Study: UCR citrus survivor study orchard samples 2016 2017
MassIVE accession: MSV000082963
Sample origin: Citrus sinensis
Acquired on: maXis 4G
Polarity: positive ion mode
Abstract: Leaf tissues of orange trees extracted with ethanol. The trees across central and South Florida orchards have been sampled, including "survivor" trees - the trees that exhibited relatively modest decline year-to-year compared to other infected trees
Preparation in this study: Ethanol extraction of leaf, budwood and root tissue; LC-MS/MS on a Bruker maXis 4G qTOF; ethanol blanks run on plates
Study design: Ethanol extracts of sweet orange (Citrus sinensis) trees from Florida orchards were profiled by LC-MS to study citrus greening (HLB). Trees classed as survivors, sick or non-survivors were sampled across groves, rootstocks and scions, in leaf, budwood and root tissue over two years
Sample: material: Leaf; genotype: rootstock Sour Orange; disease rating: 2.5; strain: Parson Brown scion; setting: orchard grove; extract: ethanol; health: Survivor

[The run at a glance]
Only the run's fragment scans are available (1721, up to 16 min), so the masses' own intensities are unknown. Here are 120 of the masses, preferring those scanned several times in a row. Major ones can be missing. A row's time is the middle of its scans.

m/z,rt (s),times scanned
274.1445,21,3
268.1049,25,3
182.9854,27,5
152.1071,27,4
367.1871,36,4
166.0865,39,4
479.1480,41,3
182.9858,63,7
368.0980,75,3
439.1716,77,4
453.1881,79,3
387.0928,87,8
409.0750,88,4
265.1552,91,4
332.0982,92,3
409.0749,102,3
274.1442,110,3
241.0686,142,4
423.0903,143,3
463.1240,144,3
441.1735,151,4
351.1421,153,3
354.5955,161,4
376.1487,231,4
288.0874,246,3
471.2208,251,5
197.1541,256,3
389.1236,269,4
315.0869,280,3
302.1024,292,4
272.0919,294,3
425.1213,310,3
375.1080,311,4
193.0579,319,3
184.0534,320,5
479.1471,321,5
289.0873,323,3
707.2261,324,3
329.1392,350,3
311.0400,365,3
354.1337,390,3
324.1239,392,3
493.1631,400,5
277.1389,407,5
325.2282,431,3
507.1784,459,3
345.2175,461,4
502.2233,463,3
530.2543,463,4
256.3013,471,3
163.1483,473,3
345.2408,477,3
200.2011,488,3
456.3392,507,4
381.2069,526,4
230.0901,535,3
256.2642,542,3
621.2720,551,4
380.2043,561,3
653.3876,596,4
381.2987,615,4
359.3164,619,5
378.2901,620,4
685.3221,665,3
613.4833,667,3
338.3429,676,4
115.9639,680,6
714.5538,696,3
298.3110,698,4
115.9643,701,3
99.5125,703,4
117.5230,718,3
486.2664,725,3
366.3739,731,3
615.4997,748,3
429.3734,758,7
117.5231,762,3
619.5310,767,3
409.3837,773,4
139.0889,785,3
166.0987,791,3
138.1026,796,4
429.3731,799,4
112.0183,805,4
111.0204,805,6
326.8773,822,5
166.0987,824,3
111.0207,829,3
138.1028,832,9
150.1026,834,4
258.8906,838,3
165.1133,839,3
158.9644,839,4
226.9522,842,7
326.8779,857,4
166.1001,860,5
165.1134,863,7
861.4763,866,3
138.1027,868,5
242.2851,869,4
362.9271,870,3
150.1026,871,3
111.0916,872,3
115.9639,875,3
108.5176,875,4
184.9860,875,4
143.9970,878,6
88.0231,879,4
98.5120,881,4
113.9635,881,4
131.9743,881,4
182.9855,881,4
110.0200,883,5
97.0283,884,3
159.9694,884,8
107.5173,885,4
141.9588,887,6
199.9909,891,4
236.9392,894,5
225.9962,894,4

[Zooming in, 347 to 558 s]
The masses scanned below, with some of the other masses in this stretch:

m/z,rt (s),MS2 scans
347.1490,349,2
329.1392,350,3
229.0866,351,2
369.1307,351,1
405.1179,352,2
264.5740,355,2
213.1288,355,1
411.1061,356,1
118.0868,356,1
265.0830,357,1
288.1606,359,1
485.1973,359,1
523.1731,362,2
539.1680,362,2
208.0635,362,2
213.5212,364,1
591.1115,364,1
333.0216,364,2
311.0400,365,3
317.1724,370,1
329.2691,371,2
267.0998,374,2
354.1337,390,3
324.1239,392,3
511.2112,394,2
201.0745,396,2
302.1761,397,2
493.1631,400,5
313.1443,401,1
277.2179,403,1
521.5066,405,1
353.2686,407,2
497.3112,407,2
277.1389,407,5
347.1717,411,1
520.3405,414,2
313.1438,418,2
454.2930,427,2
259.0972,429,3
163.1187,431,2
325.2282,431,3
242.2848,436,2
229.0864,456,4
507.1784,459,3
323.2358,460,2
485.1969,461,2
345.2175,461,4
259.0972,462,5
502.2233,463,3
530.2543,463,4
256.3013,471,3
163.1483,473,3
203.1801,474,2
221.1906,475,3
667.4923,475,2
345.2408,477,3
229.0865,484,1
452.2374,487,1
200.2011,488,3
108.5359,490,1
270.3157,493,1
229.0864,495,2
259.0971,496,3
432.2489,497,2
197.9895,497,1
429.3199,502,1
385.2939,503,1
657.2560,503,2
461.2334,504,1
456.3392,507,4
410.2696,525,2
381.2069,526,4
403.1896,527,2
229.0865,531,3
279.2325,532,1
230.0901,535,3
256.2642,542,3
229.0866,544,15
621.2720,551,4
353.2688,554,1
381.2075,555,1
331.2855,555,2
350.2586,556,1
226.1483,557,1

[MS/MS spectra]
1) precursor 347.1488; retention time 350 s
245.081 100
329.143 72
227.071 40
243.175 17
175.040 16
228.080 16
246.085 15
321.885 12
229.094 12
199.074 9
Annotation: Likely formula C19H22O6 ([M+H]+, ion C19H23O6+). Class: Coumarins and derivatives.
Peak assignments: 245.081: C14H13O4+ (loss of C5H10O2) | 227.071: C14H11O3+ (loss of C5H12O3) | 199.074: C13H11O2+ (loss of C6H12O4) | 175.040: C10H7O3+ (loss of C9H16O3)
Possible structures for C19H22O6 [M+H]+ (probability): CC(C)CC(=O)OC1C(O)c2c(ccc3ccc(=O)oc23)OC1(C)C, p=0.20 | CCC(C)C(=O)OC1C(O)c2c(ccc3ccc(=O)oc23)OC1(C)C, p=0.03 | not listed, p=0.77

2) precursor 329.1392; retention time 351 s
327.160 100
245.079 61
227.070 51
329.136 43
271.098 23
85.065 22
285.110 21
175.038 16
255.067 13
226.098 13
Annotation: Elutes with scan 1, and the two masses fit one molecule, C19H22O6, as [M+H]+ there and [M+H-H2O]+ here. The ion is then C19H21O5+.
Peak assignments: 329.136: C19H21O5+ (precursor) | 285.110: C17H17O4+ (loss of C2H4O) | 271.098: C16H15O4+ (loss of C3H6O) | 245.079: C14H13O4+ (loss of C5H8O) | 227.070: C14H11O3+ (loss of C5H10O2) | 175.038: C10H7O3+ (loss of C9H14O2) | 85.065: C5H9O+
Possible structures for C19H22O6 [M+H-H2O]+ (probability): CC(C)CC(=O)OC1C(O)c2c(ccc3ccc(=O)oc23)OC1(C)C, p=0.09 | CC(C)CC(=O)OC1c2c(ccc3ccc(=O)oc23)OC(C)(C)C1O, p=0.05 | CC1(C)Oc2ccc3ccc(=O)oc3c2C(O)C1OC1CCCCO1, p=0.05 | not listed, p=0.81

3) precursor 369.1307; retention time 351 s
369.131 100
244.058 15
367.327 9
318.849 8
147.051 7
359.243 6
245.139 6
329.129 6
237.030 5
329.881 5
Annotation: Elutes with scan 1, and the two masses fit one molecule, C19H22O6, as [M+H]+ there and [M+Na]+ here. So this ion is probably C19H22NaO6+.

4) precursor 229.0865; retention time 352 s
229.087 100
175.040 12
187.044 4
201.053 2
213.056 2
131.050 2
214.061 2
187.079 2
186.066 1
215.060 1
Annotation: Likely formula C14H12O3 ([M+H]+, ion C14H13O3+). Class: Coumarins and derivatives. A better scan would help confirm this.
Peak assignments: 229.087: C14H13O3+ (precursor) | 201.053: C12H9O3+ (loss of C2H4) | 175.040: C10H7O3+ (loss of C4H6) | 131.050: C9H7O+ (loss of C5H6O2)
Possible structures for C14H12O3 [M+H]+ (probability): Seselin, CC1(C)C=Cc2c(ccc3ccc(=O)oc23)O1, p=0.08 | angenomalin, C=C(C)C1Cc2c(ccc3ccc(=O)oc23)O1, p=0.07 | not listed, p=0.85

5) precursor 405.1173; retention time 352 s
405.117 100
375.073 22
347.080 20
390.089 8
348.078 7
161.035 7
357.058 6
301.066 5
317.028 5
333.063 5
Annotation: Likely formula C20H20O9 ([M+H]+, ion C20H21O9+).

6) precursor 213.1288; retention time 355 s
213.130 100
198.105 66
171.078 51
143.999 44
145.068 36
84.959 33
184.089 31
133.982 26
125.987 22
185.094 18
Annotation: No formula scored well. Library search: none.

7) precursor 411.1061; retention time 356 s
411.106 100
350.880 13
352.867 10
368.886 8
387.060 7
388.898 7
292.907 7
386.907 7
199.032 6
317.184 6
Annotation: Best ion formula, uncertain: C20H20NaO8+. A better scan would help confirm this.

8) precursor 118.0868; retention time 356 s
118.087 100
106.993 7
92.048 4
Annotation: Best ion formula, uncertain: C5H12NO2+. A better scan would help confirm this.

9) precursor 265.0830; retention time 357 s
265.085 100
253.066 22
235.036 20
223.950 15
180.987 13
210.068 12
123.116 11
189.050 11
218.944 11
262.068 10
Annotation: The ion is C15H14NaO3+. Another ion of the same compound would help confirm this.

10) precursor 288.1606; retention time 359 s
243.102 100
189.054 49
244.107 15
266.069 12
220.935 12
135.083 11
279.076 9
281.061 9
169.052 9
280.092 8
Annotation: Best ion formula, uncertain: C17H22NO3+.
Peak assignments: 243.102: C15H15O3+ (loss of C2H7N) | 189.054: C11H9O3+ (loss of C6H13N)

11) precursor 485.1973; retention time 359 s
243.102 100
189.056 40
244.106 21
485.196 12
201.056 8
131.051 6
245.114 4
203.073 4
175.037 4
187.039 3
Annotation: Best ion formula, uncertain: C30H29O6+. Class: Coumarins and derivatives.
Peak assignments: 485.196: C30H29O6+ (precursor) | 243.102: C15H15O3+ | 201.056: C12H9O3+ | 189.056: C11H9O3+

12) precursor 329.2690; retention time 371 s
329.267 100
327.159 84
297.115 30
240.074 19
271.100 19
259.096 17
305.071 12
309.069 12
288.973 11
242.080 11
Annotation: No formula scored well. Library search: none.

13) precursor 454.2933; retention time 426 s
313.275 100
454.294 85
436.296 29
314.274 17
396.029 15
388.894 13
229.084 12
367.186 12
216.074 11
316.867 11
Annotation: lysophosphatidylethanolamine; LPE 16:0; C21H44NO7P; [M+H]+.
Peak assignments: 454.294: C21H45NO7P+ (precursor) | 367.186: C16H32O7P+ (loss of C5H13N) | 313.275: C19H37O3+ (loss of C2H8NO4P)

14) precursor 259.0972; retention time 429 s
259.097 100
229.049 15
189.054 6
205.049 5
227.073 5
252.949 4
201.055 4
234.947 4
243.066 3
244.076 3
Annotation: The ion is C15H15O4+.
Peak assignments: 259.097: C15H15O4+ (precursor) | 243.066: C14H11O4+ (loss of CH4) | 229.049: C13H9O4+ (loss of C2H6) | 205.049: C11H9O4+ (loss of C4H6) | 201.055: C12H9O3+ (loss of C3H6O) | 189.054: C11H9O3+ (loss of C4H6O)
Possible structures for C15H14O4 [M+H]+ (probability): 4-methoxy-8,8-dimethylpyrano[2,3-f]chromen-2-one, COc1cc(=O)oc2c3c(ccc12)OC(C)(C)C=C3, p=0.04 | 5-Methoxyseselin, COc1cc2c(c3oc(=O)ccc13)C=CC(C)(C)O2, p=0.04 | Alloxanthoxyletin, COc1cc2oc(=O)ccc2c2c1C=CC(C)(C)O2, p=0.03 | not listed, p=0.89

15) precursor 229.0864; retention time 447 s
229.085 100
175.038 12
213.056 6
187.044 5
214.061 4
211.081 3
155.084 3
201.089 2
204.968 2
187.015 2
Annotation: The ion is C14H13O3+. Possibly formed in the source.
Peak assignments: 229.085: C14H13O3+ (precursor) | 213.056: C13H9O3+ (loss of CH4) | 201.089: C13H13O2+ (loss of CO) | 175.038: C10H7O3+ (loss of C4H6) | 155.084: C12H11+ (loss of C2H2O3)

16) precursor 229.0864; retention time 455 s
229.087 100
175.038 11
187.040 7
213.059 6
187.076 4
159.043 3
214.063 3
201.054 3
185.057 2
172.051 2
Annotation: The ion is C14H13O3+.
Peak assignments: 229.087: C14H13O3+ (precursor) | 201.054: C12H9O3+ (loss of C2H4) | 187.076: C12H11O2+ (loss of C2H2O) | 187.040: C11H7O3+ (loss of C3H6) | 175.038: C10H7O3+ (loss of C4H6) | 159.043: C10H7O2+ (loss of C4H6O)

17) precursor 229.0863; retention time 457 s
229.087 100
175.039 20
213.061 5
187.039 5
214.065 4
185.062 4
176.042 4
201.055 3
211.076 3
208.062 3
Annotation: The ion is C14H13O3+.
Peak assignments: 229.087: C14H13O3+ (precursor) | 211.076: C14H11O2+ (loss of H2O) | 201.055: C12H9O3+ (loss of C2H4) | 187.039: C11H7O3+ (loss of C3H6) | 175.039: C10H7O3+ (loss of C4H6)

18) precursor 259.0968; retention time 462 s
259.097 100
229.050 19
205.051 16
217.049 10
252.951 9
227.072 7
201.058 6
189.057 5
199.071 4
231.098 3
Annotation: The ion is C15H15O4+. Possibly formed in the source.
Peak assignments: 259.097: C15H15O4+ (precursor) | 229.050: C13H9O4+ (loss of C2H6) | 227.072: C14H11O3+ (loss of CH4O) | 217.049: C12H9O4+ (loss of C3H6) | 205.051: C11H9O4+ (loss of C4H6)

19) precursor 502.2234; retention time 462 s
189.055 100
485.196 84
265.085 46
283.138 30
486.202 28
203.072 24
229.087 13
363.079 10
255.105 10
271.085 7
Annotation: The ion is C30H32NO6+. Class: Coumarins and derivatives.
Peak assignments: 485.196: C30H29O6+ (loss of NH3) | 265.085: C17H13O3+ | 229.087: C14H13O3+ | 189.055: C11H9O3+

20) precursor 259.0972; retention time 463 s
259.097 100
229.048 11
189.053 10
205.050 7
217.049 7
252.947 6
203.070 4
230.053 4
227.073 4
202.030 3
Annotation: The ion is C15H15O4+. Possibly formed in the source.
Peak assignments: 259.097: C15H15O4+ (precursor) | 229.048: C13H9O4+ (loss of C2H6) | 217.049: C12H9O4+ (loss of C3H6) | 205.050: C11H9O4+ (loss of C4H6) | 203.070: C12H11O3+ (loss of C3H4O) | 189.053: C11H9O3+ (loss of C4H6O)

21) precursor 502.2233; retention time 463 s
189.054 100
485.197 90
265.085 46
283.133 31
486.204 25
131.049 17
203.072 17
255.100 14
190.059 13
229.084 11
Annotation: Likely formula C30H28O6 ([M+NH4]+, ion C30H32NO6+). Class: Coumarins and derivatives.
Peak assignments: 485.197: C30H29O6+ (loss of NH3) | 283.133: C18H19O3+ | 265.085: C17H13O3+ | 255.100: C16H15O3+ | 229.084: C14H13O3+ | 203.072: C12H11O3+ | 189.054: C11H9O3+ | 131.049: C9H7O+

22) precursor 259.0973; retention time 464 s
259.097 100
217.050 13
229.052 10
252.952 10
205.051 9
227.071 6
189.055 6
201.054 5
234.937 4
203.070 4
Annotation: The ion is C15H15O4+. Possibly formed in the source.
Peak assignments: 259.097: C15H15O4+ (precursor) | 227.071: C14H11O3+ (loss of CH4O) | 217.050: C12H9O4+ (loss of C3H6) | 205.051: C11H9O4+ (loss of C4H6) | 203.070: C12H11O3+ (loss of C3H4O) | 201.054: C12H9O3+ (loss of C3H6O) | 189.055: C11H9O3+ (loss of C4H6O)

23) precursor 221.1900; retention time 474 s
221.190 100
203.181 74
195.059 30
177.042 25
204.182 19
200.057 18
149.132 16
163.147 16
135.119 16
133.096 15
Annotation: The ion is C15H25O+.
Peak assignments: 221.190: C15H25O+ (precursor) | 203.181: C15H23+ (loss of H2O) | 163.147: C12H19+ (loss of C3H6O) | 149.132: C11H17+ (loss of C4H8O)

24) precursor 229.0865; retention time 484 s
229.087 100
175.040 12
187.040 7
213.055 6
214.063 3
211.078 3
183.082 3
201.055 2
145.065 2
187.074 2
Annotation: The ion is C14H13O3+.
Peak assignments: 229.087: C14H13O3+ (precursor) | 213.055: C13H9O3+ (loss of CH4) | 201.055: C12H9O3+ (loss of C2H4) | 187.074: C12H11O2+ (loss of C2H2O) | 187.040: C11H7O3+ (loss of C3H6) | 183.082: C13H11O+ (loss of CH2O2) | 175.040: C10H7O3+ (loss of C4H6) | 145.065: C10H9O+ (loss of C4H4O2)

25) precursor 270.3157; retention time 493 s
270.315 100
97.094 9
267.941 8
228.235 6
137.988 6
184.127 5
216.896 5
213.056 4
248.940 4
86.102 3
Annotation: Best ion formula, uncertain: C18H40N+.

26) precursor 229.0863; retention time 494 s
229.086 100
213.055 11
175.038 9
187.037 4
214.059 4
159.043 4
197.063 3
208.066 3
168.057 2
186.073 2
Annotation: The ion is C14H13O3+.
Peak assignments: 229.086: C14H13O3+ (precursor) | 213.055: C13H9O3+ (loss of CH4) | 187.037: C11H7O3+ (loss of C3H6) | 175.038: C10H7O3+ (loss of C4H6) | 159.043: C10H7O2+ (loss of C4H6O)
Possible structures (probability): Marmesin, CC(C)(O)C1Cc2cc3ccc(=O)oc3cc2O1 as [M+H-H2O]+, p=0.24 | Seselin, CC1(C)C=Cc2c(ccc3ccc(=O)oc23)O1 as [M+H]+, p=0.17 | not listed, p=0.59

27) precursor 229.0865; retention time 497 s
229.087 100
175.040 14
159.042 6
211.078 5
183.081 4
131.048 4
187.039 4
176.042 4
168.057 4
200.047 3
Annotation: The ion is C14H13O3+.
Peak assignments: 229.087: C14H13O3+ (precursor) | 187.039: C11H7O3+ (loss of C3H6) | 183.081: C13H11O+ (loss of CH2O2) | 175.040: C10H7O3+ (loss of C4H6) | 131.048: C9H7O+ (loss of C5H6O2)

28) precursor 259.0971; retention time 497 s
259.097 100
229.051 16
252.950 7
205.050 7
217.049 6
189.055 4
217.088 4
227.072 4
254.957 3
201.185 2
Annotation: The ion is C15H15O4+.
Peak assignments: 259.097: C15H15O4+ (precursor) | 229.051: C13H9O4+ (loss of C2H6) | 217.049: C12H9O4+ (loss of C3H6) | 205.050: C11H9O4+ (loss of C4H6) | 189.055: C11H9O3+ (loss of C4H6O)
Possible structures for C15H14O4 [M+H]+ (probability): 5-Methoxyseselin, COc1cc2c(c3oc(=O)ccc13)C=CC(C)(C)O2, p=0.06 | Ptaeroxylin, CC1=CCc2c(cc3oc(C)cc(=O)c3c2O)OC1, p=0.04 | not listed, p=0.90

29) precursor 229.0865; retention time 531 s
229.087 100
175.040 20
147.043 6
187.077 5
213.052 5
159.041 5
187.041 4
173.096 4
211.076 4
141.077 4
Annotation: The ion is C14H13O3+.
Peak assignments: 229.087: C14H13O3+ (precursor) | 211.076: C14H11O2+ (loss of H2O) | 187.077: C12H11O2+ (loss of C2H2O) | 175.040: C10H7O3+ (loss of C4H6) | 173.096: C12H13O+ (loss of C2O2) | 147.043: C9H7O2+ (loss of C5H6O)
Possible structures (probability): Marmesin, CC(C)(O)C1Cc2cc3ccc(=O)oc3cc2O1 as [M+H-H2O]+, p=0.09 | Seselin, CC1(C)C=Cc2c(ccc3ccc(=O)oc23)O1 as [M+H]+, p=0.08 | angenomalin, C=C(C)C1Cc2c(ccc3ccc(=O)oc23)O1 as [M+H]+, p=0.04 | not listed, p=0.79

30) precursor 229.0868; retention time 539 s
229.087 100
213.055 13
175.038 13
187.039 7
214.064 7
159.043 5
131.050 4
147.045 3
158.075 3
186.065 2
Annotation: The ion is C14H13O3+. Class: Coumarins and derivatives.
Peak assignments: 229.087: C14H13O3+ (precursor) | 213.055: C13H9O3+ (loss of CH4) | 187.039: C11H7O3+ (loss of C3H6) | 175.038: C10H7O3+ (loss of C4H6) | 159.043: C10H7O2+ (loss of C4H6O) | 147.045: C9H7O2+ (loss of C5H6O) | 131.050: C9H7O+ (loss of C5H6O2)
Possible structures (probability): angenomalin, C=C(C)C1Cc2c(ccc3ccc(=O)oc23)O1 as [M+H]+, p=0.13 | 2-prop-1-en-2-yl-2,3-dihydrofuro[2,3-g]chromen-6-one, C=C(C)C1Cc2cc3oc(=O)ccc3cc2O1 as [M+H]+, p=0.11 | Marmesin, CC(C)(O)C1Cc2cc3ccc(=O)oc3cc2O1 as [M+H-H2O]+, p=0.08 | not listed, p=0.68

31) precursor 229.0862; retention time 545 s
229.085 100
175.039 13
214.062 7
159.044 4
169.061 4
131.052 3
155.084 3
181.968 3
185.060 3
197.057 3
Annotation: The ion is C14H13O3+. Class: Coumarins and derivatives.
Peak assignments: 229.085: C14H13O3+ (precursor) | 185.060: C12H9O2+ (loss of C2H4O) | 175.039: C10H7O3+ (loss of C4H6) | 159.044: C10H7O2+ (loss of C4H6O) | 155.084: C12H11+ (loss of C2H2O3)
Possible structures for C14H12O3 [M+H]+ (probability): 2-prop-1-en-2-yl-2,3-dihydrofuro[2,3-g]chromen-6-one, C=C(C)C1Cc2cc3oc(=O)ccc3cc2O1, p=0.08 | angenomalin, C=C(C)C1Cc2c(ccc3ccc(=O)oc23)O1, p=0.05 | not listed, p=0.87

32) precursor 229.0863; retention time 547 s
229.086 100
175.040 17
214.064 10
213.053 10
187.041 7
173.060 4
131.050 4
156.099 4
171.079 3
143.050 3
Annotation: The ion is C14H13O3+.
Peak assignments: 229.086: C14H13O3+ (precursor) | 213.053: C13H9O3+ (loss of CH4) | 175.040: C10H7O3+ (loss of C4H6) | 173.060: C11H9O2+ (loss of C3H4O) | 171.079: C12H11O+ (loss of C2H2O2) | 131.050: C9H7O+ (loss of C5H6O2)
Possible structures (probability): Marmesin, CC(C)(O)C1Cc2cc3ccc(=O)oc3cc2O1 as [M+H-H2O]+, p=0.19 | Seselin, CC1(C)C=Cc2c(ccc3ccc(=O)oc23)O1 as [M+H]+, p=0.10 | 2-prop-1-en-2-yl-2,3-dihydrofuro[2,3-g]chromen-6-one, C=C(C)C1Cc2cc3oc(=O)ccc3cc2O1 as [M+H]+, p=0.08 | not listed, p=0.63

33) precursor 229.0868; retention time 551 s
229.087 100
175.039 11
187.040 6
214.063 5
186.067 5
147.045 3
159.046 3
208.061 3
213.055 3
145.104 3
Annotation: The ion is C14H13O3+.
Peak assignments: 229.087: C14H13O3+ (precursor) | 213.055: C13H9O3+ (loss of CH4) | 187.040: C11H7O3+ (loss of C3H6) | 175.039: C10H7O3+ (loss of C4H6) | 147.045: C9H7O2+ (loss of C5H6O)

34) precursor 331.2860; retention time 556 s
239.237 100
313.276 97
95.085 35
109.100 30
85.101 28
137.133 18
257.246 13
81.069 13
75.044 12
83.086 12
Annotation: Level 3: C19H38O4 | [M+H]+ | MG 16:0 or isomer. The isomer Ceratodictyol fits about as well. (monoacylglycerol).
Peak assignments: 313.276: C19H37O3+ (loss of H2O) | 257.246: C16H33O2+ (loss of C3H6O2) | 239.237: C16H31O+ (loss of C3H8O3) | 137.133: C10H17+ | 109.100: C8H13+ | 95.085: C7H11+ | 85.101: C6H13+ | 83.086: C6H11+ | 81.069: C6H9+ | 75.044: C3H7O2+

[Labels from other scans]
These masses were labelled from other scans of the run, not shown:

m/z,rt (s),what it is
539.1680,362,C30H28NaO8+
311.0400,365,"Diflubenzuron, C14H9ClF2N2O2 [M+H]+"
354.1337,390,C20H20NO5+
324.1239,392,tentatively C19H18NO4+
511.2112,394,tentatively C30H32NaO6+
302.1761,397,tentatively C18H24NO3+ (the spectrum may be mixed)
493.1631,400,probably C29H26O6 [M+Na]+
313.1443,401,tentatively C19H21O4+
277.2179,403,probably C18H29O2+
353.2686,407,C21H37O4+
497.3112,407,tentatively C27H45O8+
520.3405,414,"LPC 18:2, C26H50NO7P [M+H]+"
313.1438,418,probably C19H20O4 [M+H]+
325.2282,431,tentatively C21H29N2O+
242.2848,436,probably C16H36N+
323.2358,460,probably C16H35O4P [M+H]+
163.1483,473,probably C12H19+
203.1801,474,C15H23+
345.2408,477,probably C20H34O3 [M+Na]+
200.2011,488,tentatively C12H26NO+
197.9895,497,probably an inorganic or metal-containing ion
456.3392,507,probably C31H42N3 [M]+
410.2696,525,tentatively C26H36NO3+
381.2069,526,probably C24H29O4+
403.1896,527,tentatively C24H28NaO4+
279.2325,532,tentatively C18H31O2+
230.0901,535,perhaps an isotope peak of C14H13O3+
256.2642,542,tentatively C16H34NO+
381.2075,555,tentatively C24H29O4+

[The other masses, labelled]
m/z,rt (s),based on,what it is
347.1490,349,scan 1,probably C19H22O6 [M+H]+
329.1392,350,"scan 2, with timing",probably [M+H-H2O]+ of the molecule that gives 347.1490 (C19H22O6)
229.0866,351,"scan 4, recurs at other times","probably C14H12O3 [M+H]+ (perhaps background, or a peak's tail)"
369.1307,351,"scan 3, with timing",probably [M+Na]+ of the molecule that gives 347.1490 (C19H22O6)
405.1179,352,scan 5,probably C20H20O9 [M+H]+
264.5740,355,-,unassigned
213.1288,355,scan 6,unassigned
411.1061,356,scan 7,tentatively C20H20NaO8+
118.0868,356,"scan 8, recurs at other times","tentatively C5H12NO2+ (perhaps background, or a peak's tail)"
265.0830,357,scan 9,probably C15H14NaO3+
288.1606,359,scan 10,tentatively C17H22NO3+
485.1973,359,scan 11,tentatively C30H29O6+
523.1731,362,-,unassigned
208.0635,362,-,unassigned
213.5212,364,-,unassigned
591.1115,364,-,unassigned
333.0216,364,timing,probably [M+Na]+ of the molecule that gives 311.0400 (Diflubenzuron)
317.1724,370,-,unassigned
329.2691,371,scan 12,unassigned
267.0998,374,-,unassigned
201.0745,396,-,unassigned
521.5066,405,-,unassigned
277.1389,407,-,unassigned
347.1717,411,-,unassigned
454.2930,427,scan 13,"LPE 16:0, C21H44NO7P [M+H]+"
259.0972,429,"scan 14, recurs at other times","C15H15O4+ (perhaps background, or a peak's tail)"
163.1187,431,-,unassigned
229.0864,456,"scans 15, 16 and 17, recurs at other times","C14H13O3+ (perhaps background, or a peak's tail)"
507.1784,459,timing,probably [M+Na]+ of the molecule that gives 502.2233 (C30H28O6)
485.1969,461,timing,probably [M+H]+ of the molecule that gives 502.2233 (C30H28O6)
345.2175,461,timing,probably [M+Na]+ of the molecule that gives 323.2358 (C16H35O4P)
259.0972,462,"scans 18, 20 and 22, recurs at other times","C15H15O4+ (perhaps background, or a peak's tail)"
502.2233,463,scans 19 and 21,probably C30H28O6 [M+NH4]+
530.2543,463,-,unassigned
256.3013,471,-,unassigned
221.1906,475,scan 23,C15H25O+
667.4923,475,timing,probably [2M+Na]+ of the molecule that gives 345.2408 (C20H34O3)
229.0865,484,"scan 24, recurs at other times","C14H13O3+ (perhaps background, or a peak's tail)"
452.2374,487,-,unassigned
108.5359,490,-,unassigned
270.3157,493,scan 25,tentatively C18H40N+
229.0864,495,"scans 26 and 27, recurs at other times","C14H13O3+ (perhaps background, or a peak's tail)"
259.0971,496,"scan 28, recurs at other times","C15H15O4+ (perhaps background, or a peak's tail)"
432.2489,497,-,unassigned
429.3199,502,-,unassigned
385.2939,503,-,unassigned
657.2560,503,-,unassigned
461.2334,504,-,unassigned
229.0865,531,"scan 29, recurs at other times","C14H13O3+ (perhaps background, or a peak's tail)"
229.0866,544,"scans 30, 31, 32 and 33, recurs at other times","C14H13O3+ (perhaps background, or a peak's tail)"
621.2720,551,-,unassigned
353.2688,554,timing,probably [M+Na]+ of the molecule that gives 331.2855 (tentatively MG 16:0 or an isomer)
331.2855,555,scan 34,"tentatively MG 16:0 or an isomer, C19H38O4 [M+H]+"
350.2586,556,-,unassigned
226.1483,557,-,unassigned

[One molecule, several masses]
- At 349 s, 3 masses probably come from one molecule, C19H22O6: 347.1490 [M+H]+, 369.1307 [M+Na]+ and 329.1392 [M+H-H2O]+.
- At 365 s, 2 masses probably come from one molecule, Diflubenzuron (C14H9ClF2N2O2): 311.0400 [M+H]+ and 333.0216 [M+Na]+.
- At 460 s, 2 masses probably come from one molecule, C16H35O4P: 323.2358 [M+H]+ and 345.2175 [M+Na]+.
- At 463 s, 3 masses probably come from one molecule, C30H28O6: 502.2233 [M+NH4]+, 485.1969 [M+H]+ and 507.1784 [M+Na]+.
- At 477 s, 2 masses probably come from one molecule, C20H34O3: 345.2408 [M+Na]+ and 667.4923 [2M+Na]+.
- At 555 s, 2 masses probably come from one molecule, tentatively MG 16:0 or an isomer (C19H38O4): 331.2855 [M+H]+ and 353.2688 [M+Na]+.